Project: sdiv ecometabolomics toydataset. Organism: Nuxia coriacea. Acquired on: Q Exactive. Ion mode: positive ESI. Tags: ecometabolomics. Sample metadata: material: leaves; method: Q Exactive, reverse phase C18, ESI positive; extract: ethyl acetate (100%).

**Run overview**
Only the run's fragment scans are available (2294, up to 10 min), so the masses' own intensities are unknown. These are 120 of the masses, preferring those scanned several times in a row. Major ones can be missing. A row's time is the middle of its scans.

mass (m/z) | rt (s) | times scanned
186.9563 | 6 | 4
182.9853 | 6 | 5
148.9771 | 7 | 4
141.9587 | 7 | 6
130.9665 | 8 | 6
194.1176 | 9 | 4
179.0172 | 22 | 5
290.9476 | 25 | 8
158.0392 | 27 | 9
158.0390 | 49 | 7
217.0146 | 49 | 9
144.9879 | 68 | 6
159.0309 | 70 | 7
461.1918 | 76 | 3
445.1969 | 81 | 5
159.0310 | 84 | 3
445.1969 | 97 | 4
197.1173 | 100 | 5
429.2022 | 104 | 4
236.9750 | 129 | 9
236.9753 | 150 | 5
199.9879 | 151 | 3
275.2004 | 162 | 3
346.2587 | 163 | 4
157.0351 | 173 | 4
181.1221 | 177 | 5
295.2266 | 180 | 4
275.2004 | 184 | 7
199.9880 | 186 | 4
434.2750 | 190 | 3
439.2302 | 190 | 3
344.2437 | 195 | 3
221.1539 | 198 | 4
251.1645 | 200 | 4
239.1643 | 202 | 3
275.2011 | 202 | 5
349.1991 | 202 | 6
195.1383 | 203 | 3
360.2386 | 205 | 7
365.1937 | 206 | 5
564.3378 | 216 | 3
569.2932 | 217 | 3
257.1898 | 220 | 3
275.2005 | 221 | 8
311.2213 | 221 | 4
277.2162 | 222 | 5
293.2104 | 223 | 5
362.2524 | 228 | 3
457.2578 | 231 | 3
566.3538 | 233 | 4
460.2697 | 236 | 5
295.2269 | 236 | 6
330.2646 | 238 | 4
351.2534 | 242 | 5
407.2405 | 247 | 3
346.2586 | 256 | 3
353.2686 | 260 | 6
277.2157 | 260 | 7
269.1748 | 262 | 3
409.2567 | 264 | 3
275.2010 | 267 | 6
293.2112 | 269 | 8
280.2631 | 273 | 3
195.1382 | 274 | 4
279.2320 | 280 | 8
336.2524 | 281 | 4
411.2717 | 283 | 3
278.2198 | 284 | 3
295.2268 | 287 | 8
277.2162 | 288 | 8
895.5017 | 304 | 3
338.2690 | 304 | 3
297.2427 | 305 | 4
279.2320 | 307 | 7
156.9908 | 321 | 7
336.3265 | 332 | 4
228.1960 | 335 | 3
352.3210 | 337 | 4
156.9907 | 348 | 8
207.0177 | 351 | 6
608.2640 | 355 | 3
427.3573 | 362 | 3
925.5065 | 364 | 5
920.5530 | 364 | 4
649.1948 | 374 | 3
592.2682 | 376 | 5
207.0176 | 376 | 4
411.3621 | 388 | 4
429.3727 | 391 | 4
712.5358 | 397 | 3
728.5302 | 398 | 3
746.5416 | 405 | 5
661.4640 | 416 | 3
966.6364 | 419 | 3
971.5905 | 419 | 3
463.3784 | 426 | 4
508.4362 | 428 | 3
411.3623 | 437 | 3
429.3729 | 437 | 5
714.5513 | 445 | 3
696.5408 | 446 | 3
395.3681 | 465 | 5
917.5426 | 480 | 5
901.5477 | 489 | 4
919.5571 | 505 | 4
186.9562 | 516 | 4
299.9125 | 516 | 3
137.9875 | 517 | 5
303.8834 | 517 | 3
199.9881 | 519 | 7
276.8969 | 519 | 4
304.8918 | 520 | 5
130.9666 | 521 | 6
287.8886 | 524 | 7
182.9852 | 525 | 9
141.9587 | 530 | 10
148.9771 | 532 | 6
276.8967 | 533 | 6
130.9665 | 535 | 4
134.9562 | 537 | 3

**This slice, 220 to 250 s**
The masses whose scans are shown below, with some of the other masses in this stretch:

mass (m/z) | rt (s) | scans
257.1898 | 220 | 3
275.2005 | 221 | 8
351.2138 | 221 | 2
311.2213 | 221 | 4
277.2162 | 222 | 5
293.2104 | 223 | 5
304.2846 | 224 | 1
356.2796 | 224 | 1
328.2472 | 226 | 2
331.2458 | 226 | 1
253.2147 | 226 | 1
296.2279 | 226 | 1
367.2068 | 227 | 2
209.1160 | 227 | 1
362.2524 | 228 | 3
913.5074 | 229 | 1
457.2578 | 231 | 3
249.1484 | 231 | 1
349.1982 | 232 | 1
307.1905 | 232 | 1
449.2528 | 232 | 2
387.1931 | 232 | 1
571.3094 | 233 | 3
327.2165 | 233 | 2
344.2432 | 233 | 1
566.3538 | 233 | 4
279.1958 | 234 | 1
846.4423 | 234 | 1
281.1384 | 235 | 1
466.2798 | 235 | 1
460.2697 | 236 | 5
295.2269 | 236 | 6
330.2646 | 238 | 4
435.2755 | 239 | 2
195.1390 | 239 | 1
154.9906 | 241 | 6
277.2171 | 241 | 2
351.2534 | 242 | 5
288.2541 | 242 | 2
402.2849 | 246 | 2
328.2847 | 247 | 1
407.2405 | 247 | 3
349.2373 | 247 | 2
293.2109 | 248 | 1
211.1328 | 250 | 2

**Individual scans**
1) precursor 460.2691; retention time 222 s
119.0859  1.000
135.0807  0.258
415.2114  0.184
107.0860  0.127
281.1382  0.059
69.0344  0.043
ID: Precursor loses C2H7N to 415.2114. Candidate ion formulas, none certain: C26H38NO6+, score 0.76. Under C26H38NO6+: peaks explained: 415.2114 C24H31O6+, 281.1382 C15H21O5+, 135.0807 C9H11O+, 119.0859 C9H11+, 107.0860 C8H11+, 69.0344 C4H5O+. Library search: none.

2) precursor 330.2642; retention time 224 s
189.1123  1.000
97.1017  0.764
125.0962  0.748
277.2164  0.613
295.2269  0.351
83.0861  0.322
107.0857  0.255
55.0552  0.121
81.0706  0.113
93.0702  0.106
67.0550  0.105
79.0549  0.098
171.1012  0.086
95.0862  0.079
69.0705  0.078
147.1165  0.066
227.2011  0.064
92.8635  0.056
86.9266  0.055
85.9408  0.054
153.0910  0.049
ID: Ion C18H36NO4+, likely [M+NH4]+ of C18H32O4; structure open. Class: Fatty Acyls.
Assigned peaks:
- 55.0552 = C4H7+
- 67.0550 = C5H7+
- 69.0705 = C5H9+
- 79.0549 = C6H7+
- 81.0706 = C6H9+
- 83.0861 = C6H11+
- 93.0702 = C7H9+
- 95.0862 = C7H11+
- 97.1017 = C7H13+
- 107.0857 = C8H11+
- 125.0962 = C8H13O+
- 147.1165 = C11H15+
- 153.0910 = C9H13O2+
- 189.1123 = C9H17O4+
- 227.2011 = C14H27O2+
- 277.2164 = C18H29O2+
- 295.2269 = C18H31O3+
Chance of each structure for C18H32O4 [M+NH4]+:
- 9-[(Z)-non-2-enoxy]-9-oxononanoic acid, CCCCCCC=CCOC(=O)CCCCCCCC(=O)O, p=0.49
- other, p=0.51

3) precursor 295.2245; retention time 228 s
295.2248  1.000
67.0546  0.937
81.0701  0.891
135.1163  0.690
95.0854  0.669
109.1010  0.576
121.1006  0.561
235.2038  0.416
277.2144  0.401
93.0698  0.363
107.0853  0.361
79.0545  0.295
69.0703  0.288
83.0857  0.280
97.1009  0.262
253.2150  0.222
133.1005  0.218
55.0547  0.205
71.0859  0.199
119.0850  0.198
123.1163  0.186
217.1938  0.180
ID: Comes out with scan 2, and together they fit one molecule, C18H32O4, as [M+NH4]+ there and [M+H-H2O]+ here. Without that clue: Precursor loses H2O to 277.2144, C2H2O to 253.2150, C2H4O2 to 235.2038. By mass alone: 97.1009 C7H13+, 95.0854 C7H11+, 93.0698 C7H9+, 83.0857 C6H11+, 81.0701 C6H9+, 79.0545 C6H7+, 71.0859 C5H11+, 69.0703 C5H9+, 67.0546 C5H7+, 55.0547 C4H7+. Formula: undetermined. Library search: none.

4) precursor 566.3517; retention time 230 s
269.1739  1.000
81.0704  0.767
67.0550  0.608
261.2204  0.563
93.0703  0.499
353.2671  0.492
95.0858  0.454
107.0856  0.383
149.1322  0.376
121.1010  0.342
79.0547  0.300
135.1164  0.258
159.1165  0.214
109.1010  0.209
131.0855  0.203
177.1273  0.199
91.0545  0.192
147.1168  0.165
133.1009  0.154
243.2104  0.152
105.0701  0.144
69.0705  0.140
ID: Ion C27H52NO11+, likely [M+NH4]+ of C27H48O11; structure open.
Assigned peaks:
- 67.0550 = C5H7+
- 69.0705 = C5H9+
- 79.0547 = C6H7+
- 81.0704 = C6H9+
- 91.0545 = C7H7+
- 93.0703 = C7H9+
- 95.0858 = C7H11+
- 105.0701 = C8H9+
- 107.0856 = C8H11+
- 109.1010 = C8H13+
- 121.1010 = C9H13+
- 131.0855 = C10H11+
- 133.1009 = C10H13+
- 147.1168 = C11H15+
- 149.1322 = C11H17+
- 159.1165 = C12H15+
- 177.1273 = C12H17O+
- 243.2104 = C18H27+

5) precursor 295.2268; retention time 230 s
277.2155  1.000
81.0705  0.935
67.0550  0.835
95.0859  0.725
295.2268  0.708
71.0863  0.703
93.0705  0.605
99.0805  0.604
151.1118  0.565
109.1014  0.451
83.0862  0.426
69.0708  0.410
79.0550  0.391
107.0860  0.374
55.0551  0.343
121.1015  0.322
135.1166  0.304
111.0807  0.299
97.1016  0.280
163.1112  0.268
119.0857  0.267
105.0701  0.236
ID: Elutes with scan 2, and the two masses fit one molecule, C18H32O4, as [M+NH4]+ there and [M+H-H2O]+ here. The ion is then C18H31O3+.
Assigned peaks:
- 55.0551 = C4H7+
- 67.0550 = C5H7+
- 69.0708 = C5H9+
- 71.0863 = C5H11+
- 79.0550 = C6H7+
- 81.0705 = C6H9+
- 83.0862 = C6H11+
- 93.0705 = C7H9+
- 95.0859 = C7H11+
- 97.1016 = C7H13+
- 99.0805 = C6H11O+
- 105.0701 = C8H9+
- 107.0860 = C8H11+
- 109.1014 = C8H13+
- 111.0807 = C7H11O+
- 119.0857 = C9H11+
- 121.1015 = C9H13+
- 135.1166 = C10H15+
- 151.1118 = C10H15O+
- 295.2268 = C18H31O3+ (precursor)

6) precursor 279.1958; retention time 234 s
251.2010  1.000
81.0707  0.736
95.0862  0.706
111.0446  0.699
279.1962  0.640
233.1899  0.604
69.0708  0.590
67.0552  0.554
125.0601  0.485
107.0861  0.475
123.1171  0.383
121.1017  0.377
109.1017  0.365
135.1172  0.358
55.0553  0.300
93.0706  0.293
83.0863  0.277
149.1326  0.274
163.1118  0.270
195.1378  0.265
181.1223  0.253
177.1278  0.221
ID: Composition C17H27O3+; not identified further.
Assigned peaks:
- 55.0553 = C4H7+
- 67.0552 = C5H7+
- 69.0708 = C5H9+
- 81.0707 = C6H9+
- 83.0863 = C6H11+
- 93.0706 = C7H9+
- 95.0862 = C7H11+
- 107.0861 = C8H11+
- 109.1017 = C8H13+
- 111.0446 = C6H7O2+
- 121.1017 = C9H13+
- 123.1171 = C9H15+
- 125.0601 = C7H9O2+
- 135.1172 = C10H15+
- 149.1326 = C11H17+
- 163.1118 = C11H15O+
- 177.1278 = C12H17O+
- 181.1223 = C11H17O2+
- 195.1378 = C12H19O2+
- 233.1899 = C16H25O+
- 251.2010 = C16H27O2+
- 279.1962 = C17H27O3+ (precursor)

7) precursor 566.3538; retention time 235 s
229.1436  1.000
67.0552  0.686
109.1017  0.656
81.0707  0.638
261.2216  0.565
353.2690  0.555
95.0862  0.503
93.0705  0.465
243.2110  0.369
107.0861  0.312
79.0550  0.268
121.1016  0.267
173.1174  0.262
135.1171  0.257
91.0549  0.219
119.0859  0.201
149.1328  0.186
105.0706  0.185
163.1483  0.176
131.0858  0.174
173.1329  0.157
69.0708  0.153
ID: Ion C27H52NO11+, likely [M+NH4]+ of C27H48O11; structure open. This scan alone may not settle the call.
Assigned peaks:
- 67.0552 = C5H7+
- 69.0708 = C5H9+
- 79.0550 = C6H7+
- 81.0707 = C6H9+
- 91.0549 = C7H7+
- 93.0705 = C7H9+
- 95.0862 = C7H11+
- 105.0706 = C8H9+
- 107.0861 = C8H11+
- 109.1017 = C8H13+
- 119.0859 = C9H11+
- 121.1016 = C9H13+
- 131.0858 = C10H11+
- 135.1171 = C10H15+
- 149.1328 = C11H17+
- 163.1483 = C12H19+
- 173.1174 = C9H17O3+
- 173.1329 = C13H17+
- 229.1436 = C12H21O4+
- 243.2110 = C18H27+
- 261.2216 = C18H29O+
- 353.2690 = C21H37O4+

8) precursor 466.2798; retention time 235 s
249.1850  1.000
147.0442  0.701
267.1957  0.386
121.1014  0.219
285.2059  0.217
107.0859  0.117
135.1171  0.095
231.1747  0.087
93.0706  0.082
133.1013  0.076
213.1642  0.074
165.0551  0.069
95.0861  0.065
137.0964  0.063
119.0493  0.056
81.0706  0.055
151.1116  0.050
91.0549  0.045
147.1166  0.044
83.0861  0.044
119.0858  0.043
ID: Ion C25H40NO7+, likely [M+NH4]+ of C25H36O7; structure open.
Assigned peaks:
- 81.0706 = C6H9+
- 83.0861 = C6H11+
- 91.0549 = C7H7+
- 93.0706 = C7H9+
- 95.0861 = C7H11+
- 107.0859 = C8H11+
- 119.0493 = C8H7O+
- 119.0858 = C9H11+
- 121.1014 = C9H13+
- 133.1013 = C10H13+
- 135.1171 = C10H15+
- 137.0964 = C9H13O+
- 147.0442 = C9H7O2+
- 147.1166 = C11H15+
- 151.1116 = C10H15O+
- 165.0551 = C9H9O3+
- 213.1642 = C16H21+
- 231.1747 = C16H23O+
- 249.1850 = C16H25O2+
- 267.1957 = C16H27O3+
- 285.2059 = C16H29O4+

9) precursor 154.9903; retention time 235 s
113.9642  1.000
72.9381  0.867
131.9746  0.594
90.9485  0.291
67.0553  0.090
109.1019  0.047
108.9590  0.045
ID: Likely inorganic or metal-containing ion.

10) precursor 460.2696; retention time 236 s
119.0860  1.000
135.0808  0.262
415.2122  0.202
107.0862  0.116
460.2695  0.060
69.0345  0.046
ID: Tentative composition C26H38NO6+. This scan alone may not settle the call.
Assigned peaks:
- 69.0345 = C4H5O+
- 107.0862 = C8H11+
- 119.0860 = C9H11+
- 135.0808 = C9H11O+
- 415.2122 = C24H31O6+
- 460.2695 = C26H38NO6+ (precursor)

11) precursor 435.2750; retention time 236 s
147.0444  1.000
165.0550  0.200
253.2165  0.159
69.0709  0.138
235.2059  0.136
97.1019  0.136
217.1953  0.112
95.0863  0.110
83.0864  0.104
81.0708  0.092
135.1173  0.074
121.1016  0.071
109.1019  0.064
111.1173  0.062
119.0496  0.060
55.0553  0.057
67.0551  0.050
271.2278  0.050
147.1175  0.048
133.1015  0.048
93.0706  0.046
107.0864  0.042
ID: Ion C25H39O6+, likely [M+H]+ of C25H38O6; structure open.
Assigned peaks:
- 55.0553 = C4H7+
- 67.0551 = C5H7+
- 69.0709 = C5H9+
- 81.0708 = C6H9+
- 83.0864 = C6H11+
- 93.0706 = C7H9+
- 95.0863 = C7H11+
- 97.1019 = C7H13+
- 107.0864 = C8H11+
- 109.1019 = C8H13+
- 111.1173 = C8H15+
- 119.0496 = C8H7O+
- 121.1016 = C9H13+
- 133.1015 = C10H13+
- 135.1173 = C10H15+
- 147.0444 = C9H7O2+
- 147.1175 = C11H15+
- 165.0550 = C9H9O3+
- 217.1953 = C16H25+
- 235.2059 = C16H27O+
- 253.2165 = C16H29O2+
- 271.2278 = C16H31O3+

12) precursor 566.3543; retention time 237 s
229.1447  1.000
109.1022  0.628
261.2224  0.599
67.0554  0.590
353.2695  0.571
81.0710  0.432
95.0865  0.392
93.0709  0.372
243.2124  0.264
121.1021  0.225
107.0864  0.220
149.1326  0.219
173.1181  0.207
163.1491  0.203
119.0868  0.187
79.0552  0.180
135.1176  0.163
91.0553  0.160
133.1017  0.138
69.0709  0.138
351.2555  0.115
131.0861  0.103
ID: Ion C27H52NO11+, likely [M+NH4]+ of C27H48O11; structure open. This scan alone may not settle the call.
Assigned peaks:
- 67.0554 = C5H7+
- 69.0709 = C5H9+
- 79.0552 = C6H7+
- 81.0710 = C6H9+
- 91.0553 = C7H7+
- 93.0709 = C7H9+
- 95.0865 = C7H11+
- 107.0864 = C8H11+
- 109.1022 = C8H13+
- 119.0868 = C9H11+
- 121.1021 = C9H13+
- 131.0861 = C10H11+
- 133.1017 = C10H13+
- 135.1176 = C10H15+
- 149.1326 = C11H17+
- 163.1491 = C12H19+
- 173.1181 = C9H17O3+
- 229.1447 = C12H21O4+
- 243.2124 = C18H27+
- 261.2224 = C18H29O+
- 353.2695 = C21H37O4+

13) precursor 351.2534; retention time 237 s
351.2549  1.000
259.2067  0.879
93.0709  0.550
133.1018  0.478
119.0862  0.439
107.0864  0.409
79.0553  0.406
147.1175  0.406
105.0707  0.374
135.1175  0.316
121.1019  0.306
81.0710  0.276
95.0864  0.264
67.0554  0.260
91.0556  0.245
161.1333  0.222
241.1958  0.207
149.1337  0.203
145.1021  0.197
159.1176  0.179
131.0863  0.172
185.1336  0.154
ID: Ion C21H35O4+, likely [M+H]+ of C21H34O4; structure open.
Assigned peaks:
- 67.0554 = C5H7+
- 79.0553 = C6H7+
- 81.0710 = C6H9+
- 91.0556 = C7H7+
- 93.0709 = C7H9+
- 95.0864 = C7H11+
- 105.0707 = C8H9+
- 107.0864 = C8H11+
- 119.0862 = C9H11+
- 121.1019 = C9H13+
- 131.0863 = C10H11+
- 133.1018 = C10H13+
- 135.1175 = C10H15+
- 145.1021 = C11H13+
- 147.1175 = C11H15+
- 149.1337 = C11H17+
- 159.1176 = C12H15+
- 161.1333 = C12H17+
- 185.1336 = C14H17+
- 241.1958 = C18H25+
- 259.2067 = C18H27O+
- 351.2549 = C21H35O4+ (precursor)

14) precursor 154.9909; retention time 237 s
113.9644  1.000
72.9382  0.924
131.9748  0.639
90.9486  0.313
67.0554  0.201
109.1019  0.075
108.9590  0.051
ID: Likely inorganic or metal-containing ion.

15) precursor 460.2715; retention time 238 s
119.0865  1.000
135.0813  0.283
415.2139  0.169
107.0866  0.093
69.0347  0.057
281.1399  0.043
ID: Tentative composition C26H38NO6+. This scan alone may not settle the call.
Assigned peaks:
- 69.0347 = C4H5O+
- 107.0866 = C8H11+
- 119.0865 = C9H11+
- 135.0813 = C9H11O+
- 281.1399 = C15H21O5+
- 415.2139 = C24H31O6+

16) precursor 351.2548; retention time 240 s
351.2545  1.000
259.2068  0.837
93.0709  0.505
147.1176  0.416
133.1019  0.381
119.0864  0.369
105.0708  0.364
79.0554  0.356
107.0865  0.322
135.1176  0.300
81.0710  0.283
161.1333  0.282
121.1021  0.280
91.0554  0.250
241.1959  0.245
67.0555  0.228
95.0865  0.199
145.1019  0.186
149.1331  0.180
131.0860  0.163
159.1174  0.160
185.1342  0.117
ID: Ion C21H35O4+, likely [M+H]+ of C21H34O4; structure open.
Assigned peaks:
- 67.0555 = C5H7+
- 79.0554 = C6H7+
- 81.0710 = C6H9+
- 91.0554 = C7H7+
- 93.0709 = C7H9+
- 95.0865 = C7H11+
- 105.0708 = C8H9+
- 107.0865 = C8H11+
- 119.0864 = C9H11+
- 121.1021 = C9H13+
- 131.0860 = C10H11+
- 133.1019 = C10H13+
- 135.1176 = C10H15+
- 145.1019 = C11H13+
- 147.1176 = C11H15+
- 149.1331 = C11H17+
- 159.1174 = C12H15+
- 161.1333 = C12H17+
- 185.1342 = C14H17+
- 241.1959 = C18H25+
- 259.2068 = C18H27O+
- 351.2545 = C21H35O4+ (precursor)

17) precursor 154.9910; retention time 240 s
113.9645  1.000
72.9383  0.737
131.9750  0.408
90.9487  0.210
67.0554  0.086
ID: Likely inorganic or metal-containing ion.

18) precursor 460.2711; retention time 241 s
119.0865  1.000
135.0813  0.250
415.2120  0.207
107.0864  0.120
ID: Tentative composition C26H38NO6+. This scan alone may not settle the call.
Assigned peaks:
- 107.0864 = C8H11+
- 119.0865 = C9H11+
- 135.0813 = C9H11O+
- 415.2120 = C24H31O6+

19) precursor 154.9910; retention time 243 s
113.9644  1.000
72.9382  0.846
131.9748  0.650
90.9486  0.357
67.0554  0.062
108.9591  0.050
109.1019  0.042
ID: Likely inorganic or metal-containing ion.

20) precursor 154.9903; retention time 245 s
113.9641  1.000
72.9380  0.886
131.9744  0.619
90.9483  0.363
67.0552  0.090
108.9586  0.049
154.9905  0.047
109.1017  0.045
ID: Likely inorganic or metal-containing ion.

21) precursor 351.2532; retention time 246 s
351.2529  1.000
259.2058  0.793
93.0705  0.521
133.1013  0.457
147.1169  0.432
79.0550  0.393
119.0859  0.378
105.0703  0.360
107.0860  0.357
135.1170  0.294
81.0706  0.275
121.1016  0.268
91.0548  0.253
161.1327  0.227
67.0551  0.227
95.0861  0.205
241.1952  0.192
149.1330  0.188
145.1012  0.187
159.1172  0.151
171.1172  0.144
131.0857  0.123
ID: Composition C21H35O4+; not identified further.
Assigned peaks:
- 67.0551 = C5H7+
- 79.0550 = C6H7+
- 81.0706 = C6H9+
- 91.0548 = C7H7+
- 93.0705 = C7H9+
- 95.0861 = C7H11+
- 105.0703 = C8H9+
- 107.0860 = C8H11+
- 119.0859 = C9H11+
- 121.1016 = C9H13+
- 131.0857 = C10H11+
- 133.1013 = C10H13+
- 135.1170 = C10H15+
- 145.1012 = C11H13+
- 147.1169 = C11H15+
- 149.1330 = C11H17+
- 159.1172 = C12H15+
- 161.1327 = C12H17+
- 171.1172 = C13H15+
- 241.1952 = C18H25+
- 259.2058 = C18H27O+
- 351.2529 = C21H35O4+ (precursor)

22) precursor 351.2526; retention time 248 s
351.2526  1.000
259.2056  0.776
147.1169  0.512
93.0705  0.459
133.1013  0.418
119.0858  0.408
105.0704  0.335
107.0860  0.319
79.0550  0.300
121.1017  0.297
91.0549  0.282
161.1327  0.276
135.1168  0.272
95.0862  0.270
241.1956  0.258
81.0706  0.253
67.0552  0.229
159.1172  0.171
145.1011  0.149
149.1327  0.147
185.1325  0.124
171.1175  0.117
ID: Composition C21H35O4+; not identified further.
Assigned peaks:
- 67.0552 = C5H7+
- 79.0550 = C6H7+
- 81.0706 = C6H9+
- 91.0549 = C7H7+
- 93.0705 = C7H9+
- 95.0862 = C7H11+
- 105.0704 = C8H9+
- 107.0860 = C8H11+
- 119.0858 = C9H11+
- 121.1017 = C9H13+
- 133.1013 = C10H13+
- 135.1168 = C10H15+
- 145.1011 = C11H13+
- 147.1169 = C11H15+
- 149.1327 = C11H17+
- 159.1172 = C12H15+
- 161.1327 = C12H17+
- 171.1175 = C13H15+
- 185.1325 = C14H17+
- 241.1956 = C18H25+
- 259.2056 = C18H27O+
- 351.2526 = C21H35O4+ (precursor)

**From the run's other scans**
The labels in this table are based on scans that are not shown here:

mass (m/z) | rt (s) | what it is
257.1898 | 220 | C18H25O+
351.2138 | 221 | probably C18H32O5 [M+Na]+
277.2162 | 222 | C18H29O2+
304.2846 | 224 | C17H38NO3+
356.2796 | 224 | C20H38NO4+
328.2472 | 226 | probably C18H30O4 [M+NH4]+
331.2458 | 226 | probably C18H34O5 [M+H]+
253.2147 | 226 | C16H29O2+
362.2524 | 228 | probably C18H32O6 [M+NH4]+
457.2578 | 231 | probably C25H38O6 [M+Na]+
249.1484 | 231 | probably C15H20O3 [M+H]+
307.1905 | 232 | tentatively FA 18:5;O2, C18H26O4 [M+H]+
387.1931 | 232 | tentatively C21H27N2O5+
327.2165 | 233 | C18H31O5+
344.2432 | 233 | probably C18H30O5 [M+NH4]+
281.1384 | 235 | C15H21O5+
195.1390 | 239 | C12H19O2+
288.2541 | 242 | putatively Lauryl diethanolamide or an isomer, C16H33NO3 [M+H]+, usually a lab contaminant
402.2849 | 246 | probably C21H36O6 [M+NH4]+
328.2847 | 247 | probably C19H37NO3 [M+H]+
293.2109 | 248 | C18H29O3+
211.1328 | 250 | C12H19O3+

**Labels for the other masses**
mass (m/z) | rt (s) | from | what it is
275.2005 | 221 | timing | probably [M+H-2H2O]+ of the molecule that gives 328.2472 (C18H30O4)
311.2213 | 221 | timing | probably [M+H]+ of the molecule that gives 328.2472 (C18H30O4)
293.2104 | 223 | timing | probably [M+H-H2O]+ of the molecule that gives 328.2472 (C18H30O4)
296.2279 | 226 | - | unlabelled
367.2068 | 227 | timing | probably [M+Na]+ of the molecule that gives 362.2524 (C18H32O6)
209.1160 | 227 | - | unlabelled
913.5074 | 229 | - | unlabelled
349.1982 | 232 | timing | probably [M+Na]+ of the molecule that gives 344.2432 (C18H30O5)
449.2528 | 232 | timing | probably [M+H]+ of the molecule that gives 466.2798 (C25H36O7)
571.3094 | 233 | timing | probably [M+Na]+ of the molecule that gives 566.3538 (C27H48O11)
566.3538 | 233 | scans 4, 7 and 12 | probably C27H48O11 [M+NH4]+
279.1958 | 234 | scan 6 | C17H27O3+
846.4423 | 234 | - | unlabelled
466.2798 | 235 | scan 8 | probably C25H36O7 [M+NH4]+
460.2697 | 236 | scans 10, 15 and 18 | tentatively C26H38NO6+
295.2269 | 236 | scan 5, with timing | probably [M+H-H2O]+ of the molecule that gives 330.2646 (C18H32O4)
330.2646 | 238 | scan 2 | probably C18H32O4 [M+NH4]+
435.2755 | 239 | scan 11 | probably C25H38O6 [M+H]+
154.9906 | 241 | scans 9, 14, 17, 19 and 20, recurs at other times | probably an inorganic or metal-containing ion (perhaps background, or a peak's tail)
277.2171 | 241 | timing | probably [M+H-2H2O]+ of the molecule that gives 330.2646 (C18H32O4)
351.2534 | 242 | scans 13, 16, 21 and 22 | probably C21H34O4 [M+H]+
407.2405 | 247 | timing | probably [M+Na]+ of the molecule that gives 402.2849 (C21H36O6)
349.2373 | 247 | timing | probably [M+H-2H2O]+ of the molecule that gives 402.2849 (C21H36O6)

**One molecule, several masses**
- At 226 s, 4 masses probably come from one molecule, C18H30O4: 328.2472 [M+NH4]+, 311.2213 [M+H]+, 293.2104 [M+H-H2O]+ and 275.2005 [M+H-2H2O]+.
- At 228 s, 2 masses probably come from one molecule, C18H32O6: 362.2524 [M+NH4]+ and 367.2068 [M+Na]+.
- At 233 s, 2 masses probably come from one molecule, C18H30O5: 344.2432 [M+NH4]+ and 349.1982 [M+Na]+.
- At 233 s, 2 masses probably come from one molecule, C27H48O11: 566.3538 [M+NH4]+ and 571.3094 [M+Na]+.
- At 235 s, 2 masses probably come from one molecule, C25H36O7: 466.2798 [M+NH4]+ and 449.2528 [M+H]+.
- At 238 s, 3 masses probably come from one molecule, C18H32O4: 330.2646 [M+NH4]+, 295.2269 [M+H-H2O]+ and 277.2171 [M+H-2H2O]+.
- At 246 s, 3 masses probably come from one molecule, C21H36O6: 402.2849 [M+NH4]+, 407.2405 [M+Na]+ and 349.2373 [M+H-2H2O]+.